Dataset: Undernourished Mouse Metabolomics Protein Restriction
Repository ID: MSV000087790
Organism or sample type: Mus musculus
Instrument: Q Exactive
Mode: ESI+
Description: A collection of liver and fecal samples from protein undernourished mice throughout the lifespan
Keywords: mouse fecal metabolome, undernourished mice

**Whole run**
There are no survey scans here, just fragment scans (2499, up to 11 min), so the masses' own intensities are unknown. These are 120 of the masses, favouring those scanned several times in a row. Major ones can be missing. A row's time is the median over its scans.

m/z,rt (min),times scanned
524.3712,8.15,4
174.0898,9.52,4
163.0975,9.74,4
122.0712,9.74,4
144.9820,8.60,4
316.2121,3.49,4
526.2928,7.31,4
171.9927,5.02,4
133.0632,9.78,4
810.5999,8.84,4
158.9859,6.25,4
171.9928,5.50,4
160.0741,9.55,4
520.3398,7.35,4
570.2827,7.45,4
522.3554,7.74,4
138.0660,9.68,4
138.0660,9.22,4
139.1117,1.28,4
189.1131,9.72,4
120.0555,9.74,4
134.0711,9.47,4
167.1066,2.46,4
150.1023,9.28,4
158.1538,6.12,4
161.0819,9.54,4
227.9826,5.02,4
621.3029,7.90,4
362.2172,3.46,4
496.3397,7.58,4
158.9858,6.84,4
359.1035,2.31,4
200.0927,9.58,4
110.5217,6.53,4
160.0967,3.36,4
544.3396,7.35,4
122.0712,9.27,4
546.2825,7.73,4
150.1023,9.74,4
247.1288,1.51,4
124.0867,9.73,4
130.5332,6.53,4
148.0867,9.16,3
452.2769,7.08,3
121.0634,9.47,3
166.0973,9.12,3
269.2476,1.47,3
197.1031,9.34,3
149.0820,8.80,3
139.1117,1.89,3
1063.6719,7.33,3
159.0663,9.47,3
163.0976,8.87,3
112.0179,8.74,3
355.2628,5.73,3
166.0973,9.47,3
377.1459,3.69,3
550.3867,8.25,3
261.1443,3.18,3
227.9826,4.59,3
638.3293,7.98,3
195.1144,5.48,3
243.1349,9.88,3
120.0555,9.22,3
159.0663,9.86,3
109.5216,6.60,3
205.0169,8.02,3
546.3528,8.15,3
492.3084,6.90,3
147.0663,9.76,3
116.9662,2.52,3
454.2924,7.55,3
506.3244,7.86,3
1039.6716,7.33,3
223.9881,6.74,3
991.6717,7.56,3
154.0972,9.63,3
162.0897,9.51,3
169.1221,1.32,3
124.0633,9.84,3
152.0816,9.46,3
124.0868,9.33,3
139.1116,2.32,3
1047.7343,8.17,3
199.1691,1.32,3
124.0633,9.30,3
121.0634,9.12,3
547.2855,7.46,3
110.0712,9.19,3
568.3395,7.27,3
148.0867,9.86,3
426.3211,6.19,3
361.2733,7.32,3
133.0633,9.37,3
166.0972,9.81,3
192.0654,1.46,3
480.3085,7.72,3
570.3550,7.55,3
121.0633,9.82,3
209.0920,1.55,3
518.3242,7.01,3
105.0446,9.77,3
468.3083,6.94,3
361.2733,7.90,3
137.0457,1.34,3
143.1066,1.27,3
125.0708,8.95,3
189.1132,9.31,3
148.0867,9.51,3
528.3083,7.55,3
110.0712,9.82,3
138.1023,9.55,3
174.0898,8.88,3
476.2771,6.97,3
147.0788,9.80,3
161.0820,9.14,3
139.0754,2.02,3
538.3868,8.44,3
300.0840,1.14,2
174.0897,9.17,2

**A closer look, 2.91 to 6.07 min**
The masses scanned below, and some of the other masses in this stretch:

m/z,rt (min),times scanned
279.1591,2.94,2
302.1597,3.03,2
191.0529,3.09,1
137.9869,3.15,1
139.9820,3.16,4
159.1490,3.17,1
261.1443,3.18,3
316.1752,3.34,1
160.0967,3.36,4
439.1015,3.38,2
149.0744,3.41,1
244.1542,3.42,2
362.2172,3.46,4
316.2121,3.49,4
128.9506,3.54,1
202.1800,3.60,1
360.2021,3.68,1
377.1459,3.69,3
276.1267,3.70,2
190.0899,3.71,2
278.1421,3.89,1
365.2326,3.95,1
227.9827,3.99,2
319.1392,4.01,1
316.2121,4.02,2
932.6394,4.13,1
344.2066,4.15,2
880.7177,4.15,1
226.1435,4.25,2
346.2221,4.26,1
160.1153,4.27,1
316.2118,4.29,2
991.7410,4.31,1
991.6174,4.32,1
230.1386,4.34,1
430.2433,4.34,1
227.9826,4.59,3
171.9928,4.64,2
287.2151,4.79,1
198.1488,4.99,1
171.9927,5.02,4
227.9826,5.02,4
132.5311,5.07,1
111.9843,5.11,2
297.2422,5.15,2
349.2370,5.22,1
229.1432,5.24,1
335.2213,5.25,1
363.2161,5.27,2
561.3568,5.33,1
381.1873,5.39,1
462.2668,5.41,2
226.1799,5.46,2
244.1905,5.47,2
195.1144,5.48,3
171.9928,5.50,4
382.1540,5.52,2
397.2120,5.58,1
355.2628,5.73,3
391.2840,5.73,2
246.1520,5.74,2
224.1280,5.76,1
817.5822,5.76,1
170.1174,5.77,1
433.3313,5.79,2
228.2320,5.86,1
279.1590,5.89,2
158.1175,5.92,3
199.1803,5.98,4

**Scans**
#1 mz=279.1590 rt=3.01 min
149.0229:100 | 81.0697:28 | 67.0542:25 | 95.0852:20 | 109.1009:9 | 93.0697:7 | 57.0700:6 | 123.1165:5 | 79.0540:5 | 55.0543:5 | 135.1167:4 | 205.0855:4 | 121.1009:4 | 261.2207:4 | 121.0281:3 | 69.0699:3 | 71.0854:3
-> [M+H]+ of C16H22O4; a weak lead is Dibutyl phthalate, CCCCOC(=O)c1ccccc1C(=O)OCCCC or something close to it. (p = 0.67).
Peak assignments: 55.0543 C4H7+; 57.0700 C4H9+; 67.0542 C5H7+; 79.0540 C6H7+; 81.0697 C6H9+; 93.0697 C7H9+; 95.0852 C7H11+; 109.1009 C8H13+; 121.1009 C9H13+; 123.1165 C9H15+; 135.1167 C10H15+; 149.0229 C8H5O3+; 205.0855 C12H13O3+

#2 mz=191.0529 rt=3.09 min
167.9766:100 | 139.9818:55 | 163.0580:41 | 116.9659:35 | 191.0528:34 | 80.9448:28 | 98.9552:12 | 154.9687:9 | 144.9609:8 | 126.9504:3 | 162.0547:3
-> Ion formula probably C10H8NO3+. The selected precursor is its M+1 isotope peak.

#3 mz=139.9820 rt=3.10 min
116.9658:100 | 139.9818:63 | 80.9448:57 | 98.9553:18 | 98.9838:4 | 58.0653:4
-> Likely inorganic or metal-containing ion. (p = 0.80)

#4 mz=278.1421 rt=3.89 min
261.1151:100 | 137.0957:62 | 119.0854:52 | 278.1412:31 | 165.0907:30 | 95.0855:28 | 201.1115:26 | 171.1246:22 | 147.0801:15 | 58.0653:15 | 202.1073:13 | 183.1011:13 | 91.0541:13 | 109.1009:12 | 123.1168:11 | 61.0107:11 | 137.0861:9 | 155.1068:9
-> Ion formula C12H24NO4S+; adduct and structure open. (p = 0.99).
Peak assignments: 61.0107 C2H5S+; 91.0541 C7H7+; 95.0855 C7H11+; 109.1009 C8H13+; 119.0854 C9H11+; 123.1168 C9H15+; 137.0957 C9H13O+; 147.0801 C10H11O+; 155.1068 C9H15O2+; 165.0907 C10H13O2+; 183.1011 C10H15O3+; 201.1115 C10H17O4+; 202.1073 C9H16NO4+; 261.1151 C12H21O4S+; 278.1412 C12H24NO4S+ (precursor)

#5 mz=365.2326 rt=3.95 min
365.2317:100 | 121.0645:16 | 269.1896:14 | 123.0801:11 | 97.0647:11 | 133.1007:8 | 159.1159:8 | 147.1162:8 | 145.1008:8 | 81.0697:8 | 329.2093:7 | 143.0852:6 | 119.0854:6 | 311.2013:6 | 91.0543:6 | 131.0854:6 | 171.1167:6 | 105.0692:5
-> C21H33O5+; most likely C21H32O5 as [M+H]+. No structure assigned. (p = 0.94).
Ranked candidates for C21H32O5 [M+H]+: 46% 20alpha-Dihydrocortisol, CC12CCC(=O)C=C1CCC1C2C(O)CC2(C)C1CCC2(O)C(O)CO; 54% other
Peak assignments: 81.0697 C6H9+; 91.0543 C7H7+; 97.0647 C6H9O+; 105.0692 C8H9+; 119.0854 C9H11+; 121.0645 C8H9O+; 123.0801 C8H11O+; 131.0854 C10H11+; 133.1007 C10H13+; 143.0852 C11H11+; 145.1008 C11H13+; 147.1162 C11H15+; 159.1159 C12H15+; 171.1167 C13H15+; 269.1896 C19H25O+; 329.2093 C21H29O3+; 365.2317 C21H33O5+ (precursor)

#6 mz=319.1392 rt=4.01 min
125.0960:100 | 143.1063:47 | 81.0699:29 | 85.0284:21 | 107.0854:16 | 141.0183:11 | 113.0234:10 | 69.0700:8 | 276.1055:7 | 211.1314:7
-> Ion formula C14H23O8+; adduct and structure open. (p = 0.99).
Peak assignments: 69.0700 C5H9+; 81.0699 C6H9+; 85.0284 C4H5O2+; 107.0854 C8H11+; 113.0234 C5H5O3+; 125.0960 C8H13O+; 141.0183 C6H5O4+; 143.1063 C8H15O2+; 211.1314 C12H19O3+

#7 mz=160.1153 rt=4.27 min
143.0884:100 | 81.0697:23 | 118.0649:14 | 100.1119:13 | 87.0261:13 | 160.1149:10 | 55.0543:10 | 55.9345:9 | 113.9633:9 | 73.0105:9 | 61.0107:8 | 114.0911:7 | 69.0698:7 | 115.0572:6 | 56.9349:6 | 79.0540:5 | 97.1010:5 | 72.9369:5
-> C8H18NS+; most likely C8H17NS as [M+H]+. No structure assigned. (p = 0.95).
Ranked candidates for C8H17NS [M+H]+: 21% 2-Pentylthiazolidine, CCCCCC1NCCS1; 79% other
Peak assignments: 55.0543 C4H7+; 61.0107 C2H5S+; 69.0698 C5H9+; 73.0105 C3H5S+; 79.0540 C6H7+; 81.0697 C6H9+; 87.0261 C4H7S+; 97.1010 C7H13+; 100.1119 C6H14N+; 115.0572 C6H11S+; 143.0884 C8H15S+; 160.1149 C8H18NS+ (precursor)

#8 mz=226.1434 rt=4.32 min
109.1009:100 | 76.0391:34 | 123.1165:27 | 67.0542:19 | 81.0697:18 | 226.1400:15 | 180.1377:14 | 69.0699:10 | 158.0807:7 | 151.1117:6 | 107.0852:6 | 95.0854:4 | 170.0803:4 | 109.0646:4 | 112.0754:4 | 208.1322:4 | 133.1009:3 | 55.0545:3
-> Ion formula C12H20NO3+; adduct and structure open. (p = 1.00).
Peak assignments: 67.0542 C5H7+; 69.0699 C5H9+; 76.0391 C2H6NO2+; 81.0697 C6H9+; 95.0854 C7H11+; 107.0852 C8H11+; 109.0646 C7H9O+; 109.1009 C8H13+; 123.1165 C9H15+; 151.1117 C10H15O+; 158.0807 C7H12NO3+; 170.0803 C8H12NO3+; 180.1377 C11H18NO+

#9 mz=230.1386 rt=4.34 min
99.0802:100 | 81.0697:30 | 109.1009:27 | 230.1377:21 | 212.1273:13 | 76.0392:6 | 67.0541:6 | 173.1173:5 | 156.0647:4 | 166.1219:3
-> Ion formula C11H20NO4+; adduct and structure open. (p = 1.00).
Peak assignments: 67.0541 C5H7+; 76.0392 C2H6NO2+; 81.0697 C6H9+; 99.0802 C6H11O+; 109.1009 C8H13+; 156.0647 C7H10NO3+; 173.1173 C9H17O3+; 212.1273 C11H18NO3+; 230.1377 C11H20NO4+ (precursor)

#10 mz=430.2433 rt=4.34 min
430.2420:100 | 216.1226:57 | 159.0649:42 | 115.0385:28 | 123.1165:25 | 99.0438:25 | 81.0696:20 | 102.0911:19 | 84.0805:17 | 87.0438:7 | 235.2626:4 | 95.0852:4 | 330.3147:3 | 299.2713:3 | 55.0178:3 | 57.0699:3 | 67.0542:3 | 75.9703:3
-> Ion formula C21H36NO8+; adduct and structure open. (p = 0.99).
Peak assignments: 55.0178 C3H3O+; 57.0699 C4H9+; 67.0542 C5H7+; 81.0696 C6H9+; 84.0805 C5H10N+; 87.0438 C4H7O2+; 95.0852 C7H11+; 99.0438 C5H7O2+; 102.0911 C5H12NO+; 115.0385 C5H7O3+; 123.1165 C9H15+; 159.0649 C7H11O4+; 216.1226 C10H18NO4+; 430.2420 C21H36NO8+ (precursor)

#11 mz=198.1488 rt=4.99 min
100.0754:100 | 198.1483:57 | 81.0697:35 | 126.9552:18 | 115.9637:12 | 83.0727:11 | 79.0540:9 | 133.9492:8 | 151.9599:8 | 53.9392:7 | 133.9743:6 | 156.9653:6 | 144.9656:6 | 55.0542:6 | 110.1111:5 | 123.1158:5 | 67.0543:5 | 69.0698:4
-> Ion formula C11H20NO2+; adduct and structure open. (p = 0.99).
Peak assignments: 55.0542 C4H7+; 67.0543 C5H7+; 69.0698 C5H9+; 79.0540 C6H7+; 81.0697 C6H9+; 100.0754 C5H10NO+; 123.1158 C9H15+; 198.1483 C11H20NO2+ (precursor)

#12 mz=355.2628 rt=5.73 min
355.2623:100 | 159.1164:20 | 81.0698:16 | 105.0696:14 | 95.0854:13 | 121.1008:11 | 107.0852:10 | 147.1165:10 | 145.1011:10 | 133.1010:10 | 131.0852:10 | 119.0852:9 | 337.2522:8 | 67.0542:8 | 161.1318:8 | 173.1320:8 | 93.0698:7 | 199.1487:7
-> Level 3: related to the [M+H-H2O]+ ion of 9-acetyl-17-hydroxy-10,14-dimethyl-20-oxahexacyclo[11.9.0.0<2,10>.0<4,9>.0<14, 19>.0<19,21>]docosane, CC(=O)C12CCCCC1CC1C3CC4OC45CC(O)CCC5(C)C3CCC12C, with -CH2 (-14.0157 Da). That gives C24H35O2+. The formula is firmer than the structure.
Peak assignments: 67.0542 C5H7+; 81.0698 C6H9+; 93.0698 C7H9+; 95.0854 C7H11+; 105.0696 C8H9+; 107.0852 C8H11+; 119.0852 C9H11+; 121.1008 C9H13+; 131.0852 C10H11+; 133.1010 C10H13+; 145.1011 C11H13+; 147.1165 C11H15+; 159.1164 C12H15+; 161.1318 C12H17+; 173.1320 C13H17+; 337.2522 C24H33O+; 355.2623 C24H35O2+ (precursor)

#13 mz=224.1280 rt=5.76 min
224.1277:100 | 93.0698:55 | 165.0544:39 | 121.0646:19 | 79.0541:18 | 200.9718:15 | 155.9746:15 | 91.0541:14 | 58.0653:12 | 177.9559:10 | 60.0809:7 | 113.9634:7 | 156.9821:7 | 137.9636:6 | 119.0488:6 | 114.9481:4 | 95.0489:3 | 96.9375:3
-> Ion formula C12H18NO3+; adduct and structure open. (p = 1.00).
Peak assignments: 58.0653 C3H8N+; 60.0809 C3H10N+; 79.0541 C6H7+; 91.0541 C7H7+; 93.0698 C7H9+; 95.0489 C6H7O+; 119.0488 C8H7O+; 121.0646 C8H9O+; 165.0544 C9H9O3+; 224.1277 C12H18NO3+ (precursor)

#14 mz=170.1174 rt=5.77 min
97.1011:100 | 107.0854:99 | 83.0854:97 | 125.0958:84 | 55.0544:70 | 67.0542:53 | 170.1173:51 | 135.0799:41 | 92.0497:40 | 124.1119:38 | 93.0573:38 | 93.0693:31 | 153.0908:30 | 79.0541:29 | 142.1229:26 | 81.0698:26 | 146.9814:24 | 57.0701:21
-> Ion formula C9H16NO2+; adduct and structure open. (p = 1.00).
Peak assignments: 55.0544 C4H7+; 57.0701 C4H9+; 67.0542 C5H7+; 79.0541 C6H7+; 81.0698 C6H9+; 83.0854 C6H11+; 92.0497 C6H6N+; 93.0573 C6H7N+•; 93.0693 C7H9+; 97.1011 C7H13+; 107.0854 C8H11+; 124.1119 C8H14N+; 125.0958 C8H13O+; 135.0799 C9H11O+; 142.1229 C8H16NO+; 153.0908 C9H13O2+; 170.1173 C9H16NO2+ (precursor)

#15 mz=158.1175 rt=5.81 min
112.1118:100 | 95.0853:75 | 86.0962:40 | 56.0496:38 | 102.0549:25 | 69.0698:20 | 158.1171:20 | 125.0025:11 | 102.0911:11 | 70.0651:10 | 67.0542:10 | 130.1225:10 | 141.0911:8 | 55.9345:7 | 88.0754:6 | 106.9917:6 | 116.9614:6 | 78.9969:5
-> Ion formula C8H16NO2+; adduct and structure open. (p = 1.00).
Ranked candidates for C8H15NO2 [M+H]+: 13% 2-aminooct-4-enoic acid, CCCC=CCC(N)C(=O)O; 3% 2-amino-6-methylhept-5-enoic acid, CC(C)=CCCC(N)C(=O)O; 84% other
Peak assignments: 56.0496 C3H6N+; 67.0542 C5H7+; 69.0698 C5H9+; 70.0651 C4H8N+; 86.0962 C5H12N+; 88.0754 C4H10NO+; 95.0853 C7H11+; 102.0549 C4H8NO2+; 102.0911 C5H12NO+; 112.1118 C7H14N+; 130.1225 C7H16NO+; 141.0911 C8H13O2+; 158.1171 C8H16NO2+ (precursor)

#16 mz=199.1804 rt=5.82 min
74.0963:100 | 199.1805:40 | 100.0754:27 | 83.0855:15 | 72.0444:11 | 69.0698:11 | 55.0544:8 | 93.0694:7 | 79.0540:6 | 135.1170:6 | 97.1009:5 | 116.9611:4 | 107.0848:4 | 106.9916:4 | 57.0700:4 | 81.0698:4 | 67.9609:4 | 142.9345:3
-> C11H23N2O+; most likely C11H22N2O as [M+H]+. No structure assigned. (p = 0.93).
Ranked candidates for C11H22N2O [M+H]+: 20% 3-cyclohexyl-1,1-diethylurea, CCN(CC)C(=O)NC1CCCCC1; 80% other
Peak assignments: 55.0544 C4H7+; 57.0700 C4H9+; 69.0698 C5H9+; 72.0444 C3H6NO+; 74.0963 C4H12N+; 79.0540 C6H7+; 83.0855 C6H11+; 93.0694 C7H9+; 97.1009 C7H13+; 100.0754 C5H10NO+; 107.0848 C8H11+; 135.1170 C10H15+; 199.1805 C11H23N2O+ (precursor)

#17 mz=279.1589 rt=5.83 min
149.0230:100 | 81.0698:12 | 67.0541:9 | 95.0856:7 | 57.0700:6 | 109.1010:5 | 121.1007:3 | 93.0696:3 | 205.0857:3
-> Tentative: Dibutyl phthalate (C16H22O4, [M+H]+), CCCCOC(=O)c1ccccc1C(=O)OCCCC, or a close isomer.
Peak assignments: 57.0700 C4H9+; 67.0541 C5H7+; 81.0698 C6H9+; 95.0856 C7H11+; 109.1010 C8H13+; 121.1007 C9H13+; 149.0230 C8H5O3+

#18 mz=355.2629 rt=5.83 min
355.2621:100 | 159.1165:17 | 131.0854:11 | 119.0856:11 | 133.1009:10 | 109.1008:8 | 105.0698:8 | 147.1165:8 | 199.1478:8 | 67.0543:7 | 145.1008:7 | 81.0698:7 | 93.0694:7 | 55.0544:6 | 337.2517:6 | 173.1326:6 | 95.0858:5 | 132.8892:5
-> Ion formula C24H35O2+; adduct and structure open. May be an in-source fragment. (p = 0.99).
Peak assignments: 55.0544 C4H7+; 67.0543 C5H7+; 81.0698 C6H9+; 93.0694 C7H9+; 95.0858 C7H11+; 105.0698 C8H9+; 109.1008 C8H13+; 119.0856 C9H11+; 131.0854 C10H11+; 133.1009 C10H13+; 145.1008 C11H13+; 147.1165 C11H15+; 159.1165 C12H15+; 173.1326 C13H17+; 199.1478 C15H19+; 337.2517 C24H33O+; 355.2621 C24H35O2+ (precursor)

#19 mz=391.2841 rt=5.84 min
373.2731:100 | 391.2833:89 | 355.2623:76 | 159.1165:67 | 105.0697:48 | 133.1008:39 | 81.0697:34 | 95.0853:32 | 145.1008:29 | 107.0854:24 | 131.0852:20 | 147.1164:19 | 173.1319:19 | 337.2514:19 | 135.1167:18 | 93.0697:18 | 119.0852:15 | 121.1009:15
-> C24H39O4+; most likely C24H38O4 as [M+H]+. No structure assigned. (p = 0.80).
Ranked candidates for C24H38O4 [M+H]+: 9% CC(CCC(=O)O)C1CCC2C3CC(=O)C4CC(O)CCC4(C)C3CCC12C; 5% 3beta,7beta-Dihydroxychol-5-en-24-oic Acid, CC(CCC(=O)O)C1CCC2C3C(O)C=C4CC(O)CCC4(C)C3CCC12C; 86% other
Peak assignments: 81.0697 C6H9+; 93.0697 C7H9+; 95.0853 C7H11+; 105.0697 C8H9+; 107.0854 C8H11+; 119.0852 C9H11+; 121.1009 C9H13+; 131.0852 C10H11+; 133.1008 C10H13+; 135.1167 C10H15+; 145.1008 C11H13+; 147.1164 C11H15+; 159.1165 C12H15+; 173.1319 C13H17+; 337.2514 C24H33O+; 355.2623 C24H35O2+; 373.2731 C24H37O3+; 391.2833 C24H39O4+ (precursor)

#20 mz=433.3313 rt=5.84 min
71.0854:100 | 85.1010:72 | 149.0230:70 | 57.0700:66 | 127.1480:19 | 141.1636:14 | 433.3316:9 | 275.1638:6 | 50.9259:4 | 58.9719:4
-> Ion formula C27H45O4+; adduct and structure open. (p = 1.00).
Peak assignments: 57.0700 C4H9+; 71.0854 C5H11+; 85.1010 C6H13+; 127.1480 C9H19+; 141.1636 C10H21+; 149.0230 C8H5O3+; 275.1638 C17H23O3+; 433.3316 C27H45O4+ (precursor)

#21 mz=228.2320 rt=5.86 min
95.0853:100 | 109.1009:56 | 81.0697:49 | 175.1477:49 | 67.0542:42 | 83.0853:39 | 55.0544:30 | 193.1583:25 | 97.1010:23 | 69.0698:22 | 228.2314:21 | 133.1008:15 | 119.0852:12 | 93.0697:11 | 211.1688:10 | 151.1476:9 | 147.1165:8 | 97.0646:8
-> Ion formula C14H30NO+; adduct and structure open. (p = 0.97).
Peak assignments: 55.0544 C4H7+; 67.0542 C5H7+; 69.0698 C5H9+; 81.0697 C6H9+; 83.0853 C6H11+; 93.0697 C7H9+; 95.0853 C7H11+; 97.0646 C6H9O+; 97.1010 C7H13+; 109.1009 C8H13+; 151.1476 C11H19+; 228.2314 C14H30NO+ (precursor)

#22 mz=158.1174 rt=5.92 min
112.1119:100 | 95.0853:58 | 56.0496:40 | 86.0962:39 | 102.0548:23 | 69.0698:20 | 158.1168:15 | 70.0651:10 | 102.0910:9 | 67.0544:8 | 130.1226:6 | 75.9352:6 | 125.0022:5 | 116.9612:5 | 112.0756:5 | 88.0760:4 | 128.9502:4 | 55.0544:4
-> Ion formula C8H16NO2+; adduct and structure open. (p = 1.00).
Ranked candidates for C8H15NO2 [M+H]+: 13% 2-aminooct-4-enoic acid, CCCC=CCC(N)C(=O)O; 3% 2-amino-6-methylhept-5-enoic acid, CC(C)=CCCC(N)C(=O)O; 84% other
Peak assignments: 55.0544 C4H7+; 56.0496 C3H6N+; 67.0544 C5H7+; 69.0698 C5H9+; 70.0651 C4H8N+; 86.0962 C5H12N+; 88.0760 C4H10NO+; 95.0853 C7H11+; 102.0548 C4H8NO2+; 102.0910 C5H12NO+; 112.0756 C6H10NO+; 112.1119 C7H14N+; 130.1226 C7H16NO+; 158.1168 C8H16NO2+ (precursor)

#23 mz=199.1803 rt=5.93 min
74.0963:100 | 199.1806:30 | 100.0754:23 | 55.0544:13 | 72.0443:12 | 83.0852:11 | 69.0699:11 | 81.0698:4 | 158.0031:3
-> C11H23N2O+; most likely C11H22N2O as [M+H]+. No structure assigned. (p = 0.96).
Ranked candidates for C11H22N2O [M+H]+: 20% 3-cyclohexyl-1,1-diethylurea, CCN(CC)C(=O)NC1CCCCC1; 80% other
Peak assignments: 55.0544 C4H7+; 69.0699 C5H9+; 72.0443 C3H6NO+; 74.0963 C4H12N+; 81.0698 C6H9+; 83.0852 C6H11+; 100.0754 C5H10NO+; 199.1806 C11H23N2O+ (precursor)

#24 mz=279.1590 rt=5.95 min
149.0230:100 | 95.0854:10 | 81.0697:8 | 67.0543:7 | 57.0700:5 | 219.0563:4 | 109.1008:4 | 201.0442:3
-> Tentative: Dibutyl phthalate (C16H22O4, [M+H]+), CCCCOC(=O)c1ccccc1C(=O)OCCCC, or a close isomer.
Peak assignments: 57.0700 C4H9+; 67.0543 C5H7+; 81.0697 C6H9+; 95.0854 C7H11+; 109.1008 C8H13+; 149.0230 C8H5O3+

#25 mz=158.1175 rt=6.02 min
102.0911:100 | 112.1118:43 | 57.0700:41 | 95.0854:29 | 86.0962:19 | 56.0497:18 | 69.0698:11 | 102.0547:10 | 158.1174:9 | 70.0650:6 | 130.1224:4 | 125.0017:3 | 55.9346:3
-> C8H16NO2+; most likely C8H15NO2 as [M+H]+. No structure assigned. (p = 0.84).
Peak assignments: 56.0497 C3H6N+; 57.0700 C4H9+; 69.0698 C5H9+; 70.0650 C4H8N+; 86.0962 C5H12N+; 95.0854 C7H11+; 102.0547 C4H8NO2+; 102.0911 C5H12NO+; 112.1118 C7H14N+; 130.1224 C7H16NO+; 158.1174 C8H16NO2+ (precursor)

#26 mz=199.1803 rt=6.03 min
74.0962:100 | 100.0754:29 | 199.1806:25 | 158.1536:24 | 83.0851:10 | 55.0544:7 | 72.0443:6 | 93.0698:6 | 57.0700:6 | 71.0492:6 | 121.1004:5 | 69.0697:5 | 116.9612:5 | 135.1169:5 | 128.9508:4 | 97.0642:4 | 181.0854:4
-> C11H23N2O+; most likely C11H22N2O as [M+H]+. No structure assigned. (p = 0.93). Class: Organic carbonic acids and derivatives.
Ranked candidates for C11H22N2O [M+H]+: 20% 3-cyclohexyl-1,1-diethylurea, CCN(CC)C(=O)NC1CCCCC1; 80% other
Peak assignments: 55.0544 C4H7+; 57.0700 C4H9+; 69.0697 C5H9+; 71.0492 C4H7O+; 72.0443 C3H6NO+; 74.0962 C4H12N+; 83.0851 C6H11+; 93.0698 C7H9+; 100.0754 C5H10NO+; 121.1004 C9H13+; 135.1169 C10H15+; 158.1536 C9H20NO+; 199.1806 C11H23N2O+ (precursor)

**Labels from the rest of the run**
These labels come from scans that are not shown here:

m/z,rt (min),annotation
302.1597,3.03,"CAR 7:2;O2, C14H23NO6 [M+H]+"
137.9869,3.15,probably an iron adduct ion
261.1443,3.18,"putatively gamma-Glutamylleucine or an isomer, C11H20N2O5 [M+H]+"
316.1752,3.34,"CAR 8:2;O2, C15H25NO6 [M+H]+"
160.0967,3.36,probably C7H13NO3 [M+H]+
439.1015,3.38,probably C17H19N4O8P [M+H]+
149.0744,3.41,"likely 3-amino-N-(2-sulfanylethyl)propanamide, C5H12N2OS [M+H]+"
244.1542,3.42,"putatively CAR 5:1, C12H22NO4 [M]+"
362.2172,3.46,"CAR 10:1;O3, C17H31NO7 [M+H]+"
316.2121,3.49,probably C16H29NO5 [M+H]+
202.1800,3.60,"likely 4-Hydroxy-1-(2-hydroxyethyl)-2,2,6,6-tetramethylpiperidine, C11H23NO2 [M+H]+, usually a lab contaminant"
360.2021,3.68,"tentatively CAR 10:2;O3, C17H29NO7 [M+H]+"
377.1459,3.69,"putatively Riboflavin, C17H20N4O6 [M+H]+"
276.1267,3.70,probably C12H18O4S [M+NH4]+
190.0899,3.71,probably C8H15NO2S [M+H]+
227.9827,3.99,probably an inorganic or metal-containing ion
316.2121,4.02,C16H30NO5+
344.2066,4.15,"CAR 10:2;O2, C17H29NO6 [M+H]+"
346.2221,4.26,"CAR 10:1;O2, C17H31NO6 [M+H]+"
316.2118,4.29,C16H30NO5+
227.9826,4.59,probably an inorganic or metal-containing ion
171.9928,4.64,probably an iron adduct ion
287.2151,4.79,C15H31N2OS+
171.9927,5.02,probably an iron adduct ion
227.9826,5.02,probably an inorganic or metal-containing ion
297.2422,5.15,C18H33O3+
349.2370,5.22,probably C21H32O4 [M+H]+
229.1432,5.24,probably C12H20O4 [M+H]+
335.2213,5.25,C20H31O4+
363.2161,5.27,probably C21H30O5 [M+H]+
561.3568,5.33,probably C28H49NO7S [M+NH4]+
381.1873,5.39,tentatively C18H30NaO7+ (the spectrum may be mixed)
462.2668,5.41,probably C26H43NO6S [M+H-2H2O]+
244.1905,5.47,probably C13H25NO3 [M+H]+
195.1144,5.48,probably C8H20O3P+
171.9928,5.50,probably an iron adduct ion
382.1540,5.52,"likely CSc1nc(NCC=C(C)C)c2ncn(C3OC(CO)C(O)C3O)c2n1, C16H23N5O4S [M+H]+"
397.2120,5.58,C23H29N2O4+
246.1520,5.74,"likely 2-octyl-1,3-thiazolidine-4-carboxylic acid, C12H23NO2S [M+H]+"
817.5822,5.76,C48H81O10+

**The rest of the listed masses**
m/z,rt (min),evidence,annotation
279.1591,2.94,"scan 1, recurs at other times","tentatively Dibutyl phthalate or an isomer, C16H22O4 [M+H]+, usually a lab contaminant (perhaps background, or a peak's tail)"
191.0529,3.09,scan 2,perhaps an isotope peak of C10H8NO3+
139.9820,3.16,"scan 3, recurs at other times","probably an inorganic or metal-containing ion (perhaps background, or a peak's tail)"
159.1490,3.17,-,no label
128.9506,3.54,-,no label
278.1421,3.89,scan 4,C12H24NO4S+
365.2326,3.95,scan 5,probably C21H32O5 [M+H]+
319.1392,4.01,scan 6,C14H23O8+
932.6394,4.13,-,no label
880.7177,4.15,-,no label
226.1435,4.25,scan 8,C12H20NO3+
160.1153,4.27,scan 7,probably C8H17NS [M+H]+
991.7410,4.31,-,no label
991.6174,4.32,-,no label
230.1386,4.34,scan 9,C11H20NO4+
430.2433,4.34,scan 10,C21H36NO8+
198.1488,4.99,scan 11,C11H20NO2+
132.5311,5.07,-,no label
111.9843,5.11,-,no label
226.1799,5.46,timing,probably [M+H-H2O]+ of the molecule that gives 244.1905 (C13H25NO3)
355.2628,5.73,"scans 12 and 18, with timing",probably [M+H-2H2O]+ of the molecule that gives 391.2840 (C24H38O4)
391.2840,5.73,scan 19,probably C24H38O4 [M+H]+
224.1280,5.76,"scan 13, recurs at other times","C12H18NO3+ (perhaps background, or a peak's tail)"
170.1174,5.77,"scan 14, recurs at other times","C9H16NO2+ (perhaps background, or a peak's tail)"
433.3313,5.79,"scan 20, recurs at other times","C27H45O4+ (perhaps background, or a peak's tail)"
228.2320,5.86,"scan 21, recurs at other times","C14H30NO+ (perhaps background, or a peak's tail)"
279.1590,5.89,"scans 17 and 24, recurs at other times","tentatively Dibutyl phthalate or an isomer, C16H22O4 [M+H]+, usually a lab contaminant (perhaps background, or a peak's tail)"
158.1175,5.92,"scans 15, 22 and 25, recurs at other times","probably C8H15NO2 [M+H]+ (perhaps background, or a peak's tail)"
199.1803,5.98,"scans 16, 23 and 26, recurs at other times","probably C11H22N2O [M+H]+ (perhaps background, or a peak's tail)"

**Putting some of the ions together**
- At 5.47 min, 2 masses probably come from one molecule, C13H25NO3: 244.1905 [M+H]+ and 226.1799 [M+H-H2O]+.
- At 5.73 min, 2 masses probably come from one molecule, C24H38O4: 391.2840 [M+H]+ and 355.2628 [M+H-2H2O]+.